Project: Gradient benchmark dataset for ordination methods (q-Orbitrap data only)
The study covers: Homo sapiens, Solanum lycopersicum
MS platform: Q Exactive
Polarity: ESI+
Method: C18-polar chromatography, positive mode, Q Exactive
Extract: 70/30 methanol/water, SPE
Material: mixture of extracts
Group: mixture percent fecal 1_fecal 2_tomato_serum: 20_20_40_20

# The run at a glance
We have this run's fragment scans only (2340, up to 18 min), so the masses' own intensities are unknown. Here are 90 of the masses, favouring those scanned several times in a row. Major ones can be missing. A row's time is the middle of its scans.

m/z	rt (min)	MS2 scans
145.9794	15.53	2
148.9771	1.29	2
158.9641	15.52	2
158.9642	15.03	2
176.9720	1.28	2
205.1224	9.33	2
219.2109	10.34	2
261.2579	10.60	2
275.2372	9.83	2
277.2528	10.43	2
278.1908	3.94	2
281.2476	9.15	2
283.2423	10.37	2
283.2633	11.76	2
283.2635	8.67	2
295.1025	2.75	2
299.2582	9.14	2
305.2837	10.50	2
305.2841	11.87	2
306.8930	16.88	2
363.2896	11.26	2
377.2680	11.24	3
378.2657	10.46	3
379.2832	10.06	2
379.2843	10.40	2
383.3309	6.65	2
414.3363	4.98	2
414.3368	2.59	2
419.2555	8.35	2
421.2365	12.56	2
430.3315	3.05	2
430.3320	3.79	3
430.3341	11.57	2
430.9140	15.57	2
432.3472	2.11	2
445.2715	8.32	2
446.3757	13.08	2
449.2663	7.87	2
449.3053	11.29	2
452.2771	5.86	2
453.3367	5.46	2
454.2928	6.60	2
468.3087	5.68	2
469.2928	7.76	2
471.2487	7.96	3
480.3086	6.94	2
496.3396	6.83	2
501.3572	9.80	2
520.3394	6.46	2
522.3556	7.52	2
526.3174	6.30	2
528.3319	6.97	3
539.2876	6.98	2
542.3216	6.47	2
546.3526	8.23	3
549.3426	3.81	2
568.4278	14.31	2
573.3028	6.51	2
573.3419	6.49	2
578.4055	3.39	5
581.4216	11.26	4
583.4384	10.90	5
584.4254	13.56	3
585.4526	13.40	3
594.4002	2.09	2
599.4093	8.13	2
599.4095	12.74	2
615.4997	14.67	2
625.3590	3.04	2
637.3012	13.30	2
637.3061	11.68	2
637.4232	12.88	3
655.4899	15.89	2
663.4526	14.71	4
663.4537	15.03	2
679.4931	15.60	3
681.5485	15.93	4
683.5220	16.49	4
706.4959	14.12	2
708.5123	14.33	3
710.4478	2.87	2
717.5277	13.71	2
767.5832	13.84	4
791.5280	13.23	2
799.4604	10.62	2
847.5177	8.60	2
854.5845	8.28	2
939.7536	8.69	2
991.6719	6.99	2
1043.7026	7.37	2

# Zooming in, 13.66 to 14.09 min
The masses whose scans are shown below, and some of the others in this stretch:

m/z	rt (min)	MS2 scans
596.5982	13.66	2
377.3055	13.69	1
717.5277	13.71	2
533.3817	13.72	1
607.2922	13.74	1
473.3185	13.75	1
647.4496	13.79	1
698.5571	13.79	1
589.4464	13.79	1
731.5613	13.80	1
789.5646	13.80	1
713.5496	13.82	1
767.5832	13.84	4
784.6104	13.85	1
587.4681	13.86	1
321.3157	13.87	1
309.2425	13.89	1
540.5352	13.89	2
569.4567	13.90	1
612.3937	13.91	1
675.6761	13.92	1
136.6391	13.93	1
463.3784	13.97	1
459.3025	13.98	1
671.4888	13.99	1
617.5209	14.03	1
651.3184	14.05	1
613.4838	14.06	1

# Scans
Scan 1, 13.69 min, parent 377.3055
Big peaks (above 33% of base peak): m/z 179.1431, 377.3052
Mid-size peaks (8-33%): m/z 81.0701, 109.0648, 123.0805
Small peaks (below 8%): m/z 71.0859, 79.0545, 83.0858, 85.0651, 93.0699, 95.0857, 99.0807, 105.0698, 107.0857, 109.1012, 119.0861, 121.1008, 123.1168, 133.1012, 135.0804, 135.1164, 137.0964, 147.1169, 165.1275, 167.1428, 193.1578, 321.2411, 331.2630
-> The ion is C24H41O3+. (p = 0.99).
Peak formulas, by exact mass:
  m/z 71.0859 C5H11+
  m/z 81.0701 C6H9+
  m/z 95.0857 C7H11+
  m/z 109.0648 C7H9O+
  m/z 123.0805 C8H11O+
  m/z 179.1431 C12H19O+ loss of C12H22O2
  m/z 331.2630 C22H35O2+ loss of C2H6O
  m/z 377.3052 precursor

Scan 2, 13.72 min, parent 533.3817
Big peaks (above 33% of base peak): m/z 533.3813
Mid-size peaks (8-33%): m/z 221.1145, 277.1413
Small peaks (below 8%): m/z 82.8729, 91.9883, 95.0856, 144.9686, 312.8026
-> Best ion formula, uncertain: C30H54NaO6+. (p = 0.72).
Peak formulas, by exact mass:
  m/z 95.0856 C7H11+
  m/z 221.1145 C11H18NaO3+
  m/z 277.1413 C14H22NaO4+
  m/z 533.3813 precursor

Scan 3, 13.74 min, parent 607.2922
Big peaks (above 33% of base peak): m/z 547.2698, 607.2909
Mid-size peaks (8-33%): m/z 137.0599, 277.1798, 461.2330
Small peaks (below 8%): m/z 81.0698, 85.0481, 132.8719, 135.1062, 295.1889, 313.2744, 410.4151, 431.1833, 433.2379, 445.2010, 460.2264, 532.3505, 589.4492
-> Best ion formula, uncertain: C36H39N4O5+. (p = 0.50).
Chance of each structure for C36H38N4O5 [M+H]+:
  0.11 C=CC1=C(C)c2cc3nc(c4c5[nH]c(cc6[nH]c(cc1n2)c(C)c6CC)c(C)c5C(=O)OC(=O)C4)C(CCCOC(C)=O)C3C
  0.05 CCC1=C(C)C2=NC1=CC1=NC3=C(CC(=O)C3=C1C)C1=NC(=CC3=NC(=C2)C(C(C)OC(C)=O)=C3C)C(C)C1CCC(=O)OC (in silico)
  0.05 C=Cc1c(C)c2cc3nc(c4c5[nH]c(cc6nc(cc1[nH]2)C(C)=C6CC)c(C)c5=C(O)C4C(=O)OC)C(CCC(=O)OC)C=3C
  0.79 none of these
Peak formulas, by exact mass:
  m/z 81.0698 C6H9+
  m/z 137.0599 C8H9O2+
  m/z 277.1798 C17H25O3+
  m/z 460.2264 C32H30NO2+ loss of C4H9N3O3
  m/z 461.2330 C30H29N4O+ loss of C6H10O4
  m/z 547.2698 C34H35N4O3+ loss of C2H4O2
  m/z 607.2909 precursor

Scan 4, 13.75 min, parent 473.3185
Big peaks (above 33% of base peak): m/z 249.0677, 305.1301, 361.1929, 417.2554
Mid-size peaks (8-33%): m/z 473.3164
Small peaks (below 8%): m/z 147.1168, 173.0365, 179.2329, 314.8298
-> C29H46O3P+; most likely C29H45O3P as [M+H]+. No structure assigned. (p = 0.92).
Chance of each structure for C29H45O3P [M+H]+:
  0.25 CC(C)(C)c1ccc(OP(C)(=O)Oc2ccc(C(C)(C)C)cc2C(C)(C)C)c(C(C)(C)C)c1
  0.14 bis(2,4-ditert-butylphenyl) methyl phosphite, COP(Oc1ccc(C(C)(C)C)cc1C(C)(C)C)Oc1ccc(C(C)(C)C)cc1C(C)(C)C
  0.11 Cc1cc(C(C)(C)C)c(OP(O)Oc2ccc(C(C)(C)C)cc2C(C)(C)C)c(C(C)(C)C)c1
  0.50 none of these
Peak formulas, by exact mass:
  m/z 173.0365 C7H10O3P+
  m/z 249.0677 C13H14O3P+
  m/z 305.1301 C17H22O3P+ loss of C12H24
  m/z 361.1929 C21H30O3P+ loss of C8H16
  m/z 417.2554 C25H38O3P+ loss of C4H8
  m/z 473.3164 precursor

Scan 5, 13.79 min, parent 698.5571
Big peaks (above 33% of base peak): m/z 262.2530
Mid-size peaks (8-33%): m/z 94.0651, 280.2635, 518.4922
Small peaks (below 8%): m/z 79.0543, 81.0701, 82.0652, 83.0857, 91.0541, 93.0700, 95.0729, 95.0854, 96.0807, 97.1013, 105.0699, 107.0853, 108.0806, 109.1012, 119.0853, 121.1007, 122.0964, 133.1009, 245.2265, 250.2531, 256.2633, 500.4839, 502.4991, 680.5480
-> C40H76NO8+; most likely C40H75NO8 as [M+H]+. No structure assigned. (p = 0.99).
Peak formulas, by exact mass:
  m/z 81.0701 C6H9+
  m/z 93.0700 C7H9+
  m/z 94.0651 C6H8N+
  m/z 250.2531 C17H32N+
  m/z 262.2530 C18H32N+
  m/z 280.2635 C18H34NO+
  m/z 500.4839 C34H62NO+ loss of C6H14O7
  m/z 518.4922 C34H64NO2+ loss of C6H12O6
  m/z 680.5480 C40H74NO7+ loss of H2O

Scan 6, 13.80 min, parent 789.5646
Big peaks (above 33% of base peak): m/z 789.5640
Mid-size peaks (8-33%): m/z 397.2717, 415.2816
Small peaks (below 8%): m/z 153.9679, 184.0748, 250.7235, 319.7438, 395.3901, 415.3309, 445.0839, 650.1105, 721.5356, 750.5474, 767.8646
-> Tentatively CC(CCC(=O)O)C1CCC2C3C(O)CC4CC(OC(=O)CCC(C)C5CCC6C7CCC8CC(O)CCC8(C)C7CC(O)C56C)CCC4(C)C3CCC12C or a related isomer (C48H78O7, [M+Na]+). A better scan would help confirm this. (p = 0.67).
Chance of each structure for C48H78O7 [M+Na]+:
  0.11 CC(CCC(=O)O)C1CCC2C3C(O)CC4CC(OC(=O)CCC(C)C5CCC6C7CCC8CC(O)CCC8(C)C7CC(O)C56C)CCC4(C)C3CCC12C
  0.89 none of these
Peak formulas, by exact mass:
  m/z 397.2717 C24H38NaO3+
  m/z 415.2816 C24H40NaO4+
  m/z 721.5356 C44H74NaO6+ loss of C4H4O
  m/z 789.5640 precursor

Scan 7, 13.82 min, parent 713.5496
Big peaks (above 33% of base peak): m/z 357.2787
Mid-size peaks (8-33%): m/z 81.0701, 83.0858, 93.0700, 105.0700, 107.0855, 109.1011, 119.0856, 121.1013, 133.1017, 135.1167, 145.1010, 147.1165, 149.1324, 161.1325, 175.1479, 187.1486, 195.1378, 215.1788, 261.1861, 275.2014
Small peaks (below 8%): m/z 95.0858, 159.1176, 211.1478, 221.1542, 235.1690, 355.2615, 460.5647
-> Possibly a dimer of the ion at 357.2787. By mass alone: 161.1325 C12H17+, 149.1324 C11H17+, 147.1165 C11H15+, 145.1010 C11H13+, 133.1017 C10H13+, 119.0856 C9H11+, 109.1011 C8H13+, 107.0855 C8H11+, 105.0700 C8H9+, 95.0858 C7H11+, 93.0700 C7H9+, 83.0858 C6H11+, 81.0701 C6H9+. Tentative formulas, best first: C48H73O4+ 0.24. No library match.

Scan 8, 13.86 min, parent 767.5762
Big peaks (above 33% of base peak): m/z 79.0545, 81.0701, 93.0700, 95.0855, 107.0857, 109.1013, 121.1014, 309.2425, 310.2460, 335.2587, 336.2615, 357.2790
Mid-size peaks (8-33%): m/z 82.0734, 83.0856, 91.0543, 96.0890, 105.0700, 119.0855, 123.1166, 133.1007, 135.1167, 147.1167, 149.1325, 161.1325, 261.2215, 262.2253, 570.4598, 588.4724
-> Appears at about the same time as scan 6, and together they fit one molecule, C48H78O7, as [M+Na]+ there and [M+H]+ here. From this scan alone: By mass alone: 161.1325 C12H17+, 149.1325 C11H17+, 147.1167 C11H15+, 133.1007 C10H13+, 123.1166 C9H15+, 119.0855 C9H11+, 109.1013 C8H13+, 107.0857 C8H11+, 105.0700 C8H9+, 95.0855 C7H11+, 93.0700 C7H9+, 91.0543 C7H7+, 83.0856 C6H11+, 81.0701 C6H9+, 79.0545 C6H7+. No formula scored well. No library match.

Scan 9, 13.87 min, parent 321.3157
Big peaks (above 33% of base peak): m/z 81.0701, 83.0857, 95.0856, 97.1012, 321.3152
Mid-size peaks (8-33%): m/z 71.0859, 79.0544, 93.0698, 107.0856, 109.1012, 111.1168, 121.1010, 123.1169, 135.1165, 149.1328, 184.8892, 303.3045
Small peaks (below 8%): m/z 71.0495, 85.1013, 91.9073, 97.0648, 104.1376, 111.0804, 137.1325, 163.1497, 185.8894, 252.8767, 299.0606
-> The ion is C22H41O+. May be an in-source fragment. (p = 1.00).
Peak formulas, by exact mass:
  m/z 71.0495 C4H7O+
  m/z 71.0859 C5H11+
  m/z 79.0544 C6H7+
  m/z 81.0701 C6H9+
  m/z 83.0857 C6H11+
  m/z 85.1013 C6H13+
  m/z 93.0698 C7H9+
  m/z 95.0856 C7H11+
  m/z 97.0648 C6H9O+
  m/z 97.1012 C7H13+
  m/z 107.0856 C8H11+
  m/z 109.1012 C8H13+
  m/z 111.0804 C7H11O+
  m/z 111.1168 C8H15+
  m/z 123.1169 C9H15+ loss of C13H26O
  m/z 137.1325 C10H17+ loss of C12H24O
  m/z 149.1328 C11H17+ loss of C11H24O
  m/z 303.3045 C22H39+ loss of H2O
  m/z 321.3152 precursor

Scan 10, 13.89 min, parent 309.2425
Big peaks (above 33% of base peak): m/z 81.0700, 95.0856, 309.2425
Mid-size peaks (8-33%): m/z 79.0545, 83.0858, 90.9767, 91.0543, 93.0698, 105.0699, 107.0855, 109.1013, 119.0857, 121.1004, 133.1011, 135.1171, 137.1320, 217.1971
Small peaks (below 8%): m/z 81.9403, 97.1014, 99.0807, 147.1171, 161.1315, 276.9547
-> Tentatively the lipid MG 16:2 (C19H34O4, [M+H-H2O]+). (p = 0.57).
Peak formulas, by exact mass:
  m/z 79.0545 C6H7+
  m/z 81.0700 C6H9+
  m/z 83.0858 C6H11+
  m/z 91.0543 C7H7+
  m/z 93.0698 C7H9+
  m/z 95.0856 C7H11+
  m/z 97.1014 C7H13+
  m/z 99.0807 C6H11O+
  m/z 105.0699 C8H9+
  m/z 107.0855 C8H11+
  m/z 109.1013 C8H13+
  m/z 119.0857 C9H11+ loss of C10H22O3
  m/z 133.1011 C10H13+ loss of C9H20O3
  m/z 137.1320 C10H17+ loss of C9H16O3
  m/z 147.1171 C11H15+ loss of C8H18O3
  m/z 161.1315 C12H17+ loss of C7H16O3
  m/z 309.2425 precursor

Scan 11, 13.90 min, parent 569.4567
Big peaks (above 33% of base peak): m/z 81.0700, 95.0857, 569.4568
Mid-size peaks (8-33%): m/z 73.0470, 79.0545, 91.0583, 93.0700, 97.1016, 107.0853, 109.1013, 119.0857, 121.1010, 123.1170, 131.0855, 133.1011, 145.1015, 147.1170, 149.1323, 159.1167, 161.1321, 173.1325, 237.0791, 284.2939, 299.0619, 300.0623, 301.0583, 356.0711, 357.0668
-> Best ion formula, uncertain: C37H61O4+. (p = 0.78).
Peak formulas, by exact mass:
  m/z 79.0545 C6H7+
  m/z 81.0700 C6H9+
  m/z 93.0700 C7H9+
  m/z 95.0857 C7H11+
  m/z 97.1016 C7H13+
  m/z 107.0853 C8H11+
  m/z 109.1013 C8H13+
  m/z 119.0857 C9H11+
  m/z 123.1170 C9H15+
  m/z 131.0855 C10H11+
  m/z 133.1011 C10H13+
  m/z 145.1015 C11H13+
  m/z 147.1170 C11H15+
  m/z 149.1323 C11H17+
  m/z 159.1167 C12H15+
  m/z 161.1321 C12H17+
  m/z 173.1325 C13H17+
  m/z 569.4568 precursor

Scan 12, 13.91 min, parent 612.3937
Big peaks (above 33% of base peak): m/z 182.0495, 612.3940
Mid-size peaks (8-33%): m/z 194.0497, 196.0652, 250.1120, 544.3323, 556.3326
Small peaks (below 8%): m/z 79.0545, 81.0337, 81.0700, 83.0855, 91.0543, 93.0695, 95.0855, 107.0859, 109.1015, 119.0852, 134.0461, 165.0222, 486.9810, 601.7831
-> By mass alone: 134.0461 C5H4N5+, 81.0700 C6H9+, 81.0337 C5H5O+. No formula scored well. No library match.

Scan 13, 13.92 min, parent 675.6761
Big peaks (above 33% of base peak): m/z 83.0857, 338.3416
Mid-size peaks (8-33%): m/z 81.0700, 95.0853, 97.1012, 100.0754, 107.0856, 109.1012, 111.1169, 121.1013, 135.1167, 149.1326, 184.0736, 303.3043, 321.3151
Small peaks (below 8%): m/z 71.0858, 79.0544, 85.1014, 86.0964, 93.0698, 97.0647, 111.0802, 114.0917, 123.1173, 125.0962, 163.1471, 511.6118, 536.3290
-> The ion is C44H87N2O2+. (p = 0.99).
Peak formulas, by exact mass:
  m/z 71.0858 C5H11+
  m/z 79.0544 C6H7+
  m/z 81.0700 C6H9+
  m/z 83.0857 C6H11+
  m/z 85.1014 C6H13+
  m/z 86.0964 C5H12N+
  m/z 93.0698 C7H9+
  m/z 95.0853 C7H11+
  m/z 97.0647 C6H9O+
  m/z 97.1012 C7H13+
  m/z 100.0754 C5H10NO+
  m/z 107.0856 C8H11+
  m/z 109.1012 C8H13+
  m/z 111.0802 C7H11O+
  m/z 111.1169 C8H15+
  m/z 114.0917 C6H12NO+
  m/z 123.1173 C9H15+
  m/z 125.0962 C8H13O+
  m/z 149.1326 C11H17+
  m/z 303.3043 C22H39+
  m/z 321.3151 C22H41O+
  m/z 338.3416 C22H44NO+

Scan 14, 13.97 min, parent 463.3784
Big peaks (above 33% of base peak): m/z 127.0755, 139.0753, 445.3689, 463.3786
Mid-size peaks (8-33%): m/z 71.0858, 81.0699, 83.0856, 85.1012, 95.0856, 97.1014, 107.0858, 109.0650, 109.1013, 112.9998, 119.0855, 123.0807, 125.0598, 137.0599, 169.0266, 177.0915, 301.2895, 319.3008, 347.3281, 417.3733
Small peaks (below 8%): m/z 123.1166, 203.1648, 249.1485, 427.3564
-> The ion is C29H51O4+. (p = 0.99).
Peak formulas, by exact mass:
  m/z 71.0858 C5H11+
  m/z 81.0699 C6H9+
  m/z 83.0856 C6H11+
  m/z 85.1012 C6H13+
  m/z 95.0856 C7H11+
  m/z 97.1014 C7H13+
  m/z 107.0858 C8H11+
  m/z 109.0650 C7H9O+
  m/z 109.1013 C8H13+
  m/z 119.0855 C9H11+
  m/z 123.0807 C8H11O+
  m/z 123.1166 C9H15+
  m/z 125.0598 C7H9O2+
  m/z 127.0755 C7H11O2+
  m/z 137.0599 C8H9O2+
  m/z 139.0753 C8H11O2+
  m/z 177.0915 C11H13O2+
  m/z 203.1648 C11H23O3+
  m/z 249.1485 C15H21O3+
  m/z 301.2895 C22H37+ loss of C7H14O4
  m/z 417.3733 C28H49O2+ loss of CH2O2
  m/z 427.3564 C29H47O2+ loss of 2 H2O
  m/z 445.3689 C29H49O3+ loss of H2O
  m/z 463.3786 precursor

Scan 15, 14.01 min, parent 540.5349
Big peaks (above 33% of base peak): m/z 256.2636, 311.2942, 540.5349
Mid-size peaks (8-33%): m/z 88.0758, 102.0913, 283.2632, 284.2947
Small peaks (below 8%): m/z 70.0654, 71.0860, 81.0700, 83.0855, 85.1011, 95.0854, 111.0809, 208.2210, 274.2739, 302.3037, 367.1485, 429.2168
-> The ion is C34H70NO3+. (p = 0.99).
Peak formulas, by exact mass:
  m/z 70.0654 C4H8N+
  m/z 71.0860 C5H11+
  m/z 83.0855 C6H11+
  m/z 85.1011 C6H13+
  m/z 88.0758 C4H10NO+
  m/z 95.0854 C7H11+
  m/z 102.0913 C5H12NO+
  m/z 256.2636 C16H34NO+
  m/z 274.2739 C16H36NO2+
  m/z 283.2632 C18H35O2+
  m/z 284.2947 C18H38NO+
  m/z 311.2942 C20H39O2+
  m/z 540.5349 precursor

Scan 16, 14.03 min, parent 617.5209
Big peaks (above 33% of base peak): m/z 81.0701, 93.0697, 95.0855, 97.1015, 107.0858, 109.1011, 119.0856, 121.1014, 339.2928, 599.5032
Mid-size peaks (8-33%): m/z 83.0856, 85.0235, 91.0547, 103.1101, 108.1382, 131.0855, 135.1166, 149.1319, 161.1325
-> By mass alone: 161.1325 C12H17+, 149.1319 C11H17+, 131.0855 C10H11+, 119.0856 C9H11+, 109.1011 C8H13+, 107.0858 C8H11+, 97.1015 C7H13+, 95.0855 C7H11+, 93.0697 C7H9+, 91.0547 C7H7+, 83.0856 C6H11+, 81.0701 C6H9+. No formula scored well. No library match.

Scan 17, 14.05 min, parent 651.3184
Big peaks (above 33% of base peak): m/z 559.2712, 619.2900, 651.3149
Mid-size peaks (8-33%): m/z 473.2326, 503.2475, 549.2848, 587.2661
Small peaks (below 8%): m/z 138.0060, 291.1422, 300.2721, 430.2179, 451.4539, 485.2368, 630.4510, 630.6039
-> C38H43N4O6+; most likely C38H42N4O6 as [M+H]+. No structure assigned. (p = 0.96). Likely class: Tetrapyrroles and derivatives.
Peak formulas, by exact mass:
  m/z 430.2179 C31H28NO+
  m/z 503.2475 C37H31N2+
  m/z 549.2848 C34H37N4O3+ loss of C4H6O3
  m/z 559.2712 C35H35N4O3+ loss of C3H8O3
  m/z 587.2661 C36H35N4O4+
  m/z 619.2900 C37H39N4O5+ loss of CH4O
  m/z 651.3149 precursor

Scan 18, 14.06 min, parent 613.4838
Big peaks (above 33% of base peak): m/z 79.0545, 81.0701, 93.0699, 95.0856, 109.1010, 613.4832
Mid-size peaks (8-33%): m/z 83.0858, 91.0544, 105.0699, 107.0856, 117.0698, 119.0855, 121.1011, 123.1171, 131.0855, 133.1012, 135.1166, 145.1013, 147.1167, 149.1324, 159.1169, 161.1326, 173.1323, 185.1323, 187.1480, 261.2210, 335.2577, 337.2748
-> C39H65O5+; most likely C39H64O5 as [M+H]+. No structure assigned. (p = 0.95).
Peak formulas, by exact mass:
  m/z 79.0545 C6H7+
  m/z 81.0701 C6H9+
  m/z 83.0858 C6H11+
  m/z 91.0544 C7H7+
  m/z 93.0699 C7H9+
  m/z 95.0856 C7H11+
  m/z 105.0699 C8H9+
  m/z 107.0856 C8H11+
  m/z 109.1010 C8H13+
  m/z 117.0698 C9H9+
  m/z 119.0855 C9H11+
  m/z 123.1171 C9H15+
  m/z 131.0855 C10H11+
  m/z 133.1012 C10H13+
  m/z 145.1013 C11H13+
  m/z 147.1167 C11H15+
  m/z 149.1324 C11H17+
  m/z 159.1169 C12H15+
  m/z 161.1326 C12H17+
  m/z 173.1323 C13H17+
  m/z 185.1323 C14H17+
  m/z 187.1480 C14H19+
  m/z 261.2210 C18H29O+
  m/z 335.2577 C21H35O3+
  m/z 337.2748 C21H37O3+
  m/z 613.4832 precursor

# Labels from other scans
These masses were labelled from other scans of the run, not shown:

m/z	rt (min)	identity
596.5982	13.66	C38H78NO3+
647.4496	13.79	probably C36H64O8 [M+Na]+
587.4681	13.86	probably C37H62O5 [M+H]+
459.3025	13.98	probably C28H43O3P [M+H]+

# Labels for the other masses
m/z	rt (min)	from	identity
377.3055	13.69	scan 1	C24H41O3+
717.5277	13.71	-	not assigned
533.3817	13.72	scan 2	tentatively C30H54NaO6+
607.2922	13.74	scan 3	tentatively C36H39N4O5+
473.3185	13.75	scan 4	probably C29H45O3P [M+H]+
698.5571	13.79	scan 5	probably C40H75NO8 [M+H]+
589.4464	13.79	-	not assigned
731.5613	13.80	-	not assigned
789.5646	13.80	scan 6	tentatively CC(CCC(=O)O)C1CCC2C3C(O)CC4CC(OC(=O)CCC(C)C5CCC6C7CCC8CC(O)CCC8(C)C7CC(O)C56C)CCC4(C)C3CCC12C or an isomer, C48H78O7 [M+Na]+
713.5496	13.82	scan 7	not assigned
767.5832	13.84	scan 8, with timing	probably [M+H]+ of the molecule that gives 789.5646 (C48H78O7)
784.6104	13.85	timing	probably [M+NH4]+ of the molecule that gives 789.5646 (C48H78O7)
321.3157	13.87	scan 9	C22H41O+
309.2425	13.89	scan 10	tentatively MG 16:2, C19H34O4 [M+H-H2O]+
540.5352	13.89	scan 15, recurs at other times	C34H70NO3+ (perhaps background, or a peak's tail)
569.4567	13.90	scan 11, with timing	probably [M+H-H2O]+ of the molecule that gives 587.4681 (C37H62O5)
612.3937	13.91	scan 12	not assigned
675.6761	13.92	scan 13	C44H87N2O2+
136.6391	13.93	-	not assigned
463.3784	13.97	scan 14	C29H51O4+
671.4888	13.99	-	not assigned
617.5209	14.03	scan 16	not assigned
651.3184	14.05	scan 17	probably C38H42N4O6 [M+H]+
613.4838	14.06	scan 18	probably C39H64O5 [M+H]+

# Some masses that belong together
- At 13.80 min, 3 masses probably come from one molecule, tentatively CC(CCC(=O)O)C1CCC2C3C(O)CC4CC(OC(=O)CCC(C)C5CCC6C7CCC8CC(O)CCC8(C)C7CC(O)C56C)CCC4(C)C3CCC12C or an isomer (C48H78O7): 789.5646 [M+Na]+, 767.5832 [M+H]+ and 784.6104 [M+NH4]+.
- At 13.86 min, 2 masses probably come from one molecule, C37H62O5: 587.4681 [M+H]+ and 569.4567 [M+H-H2O]+.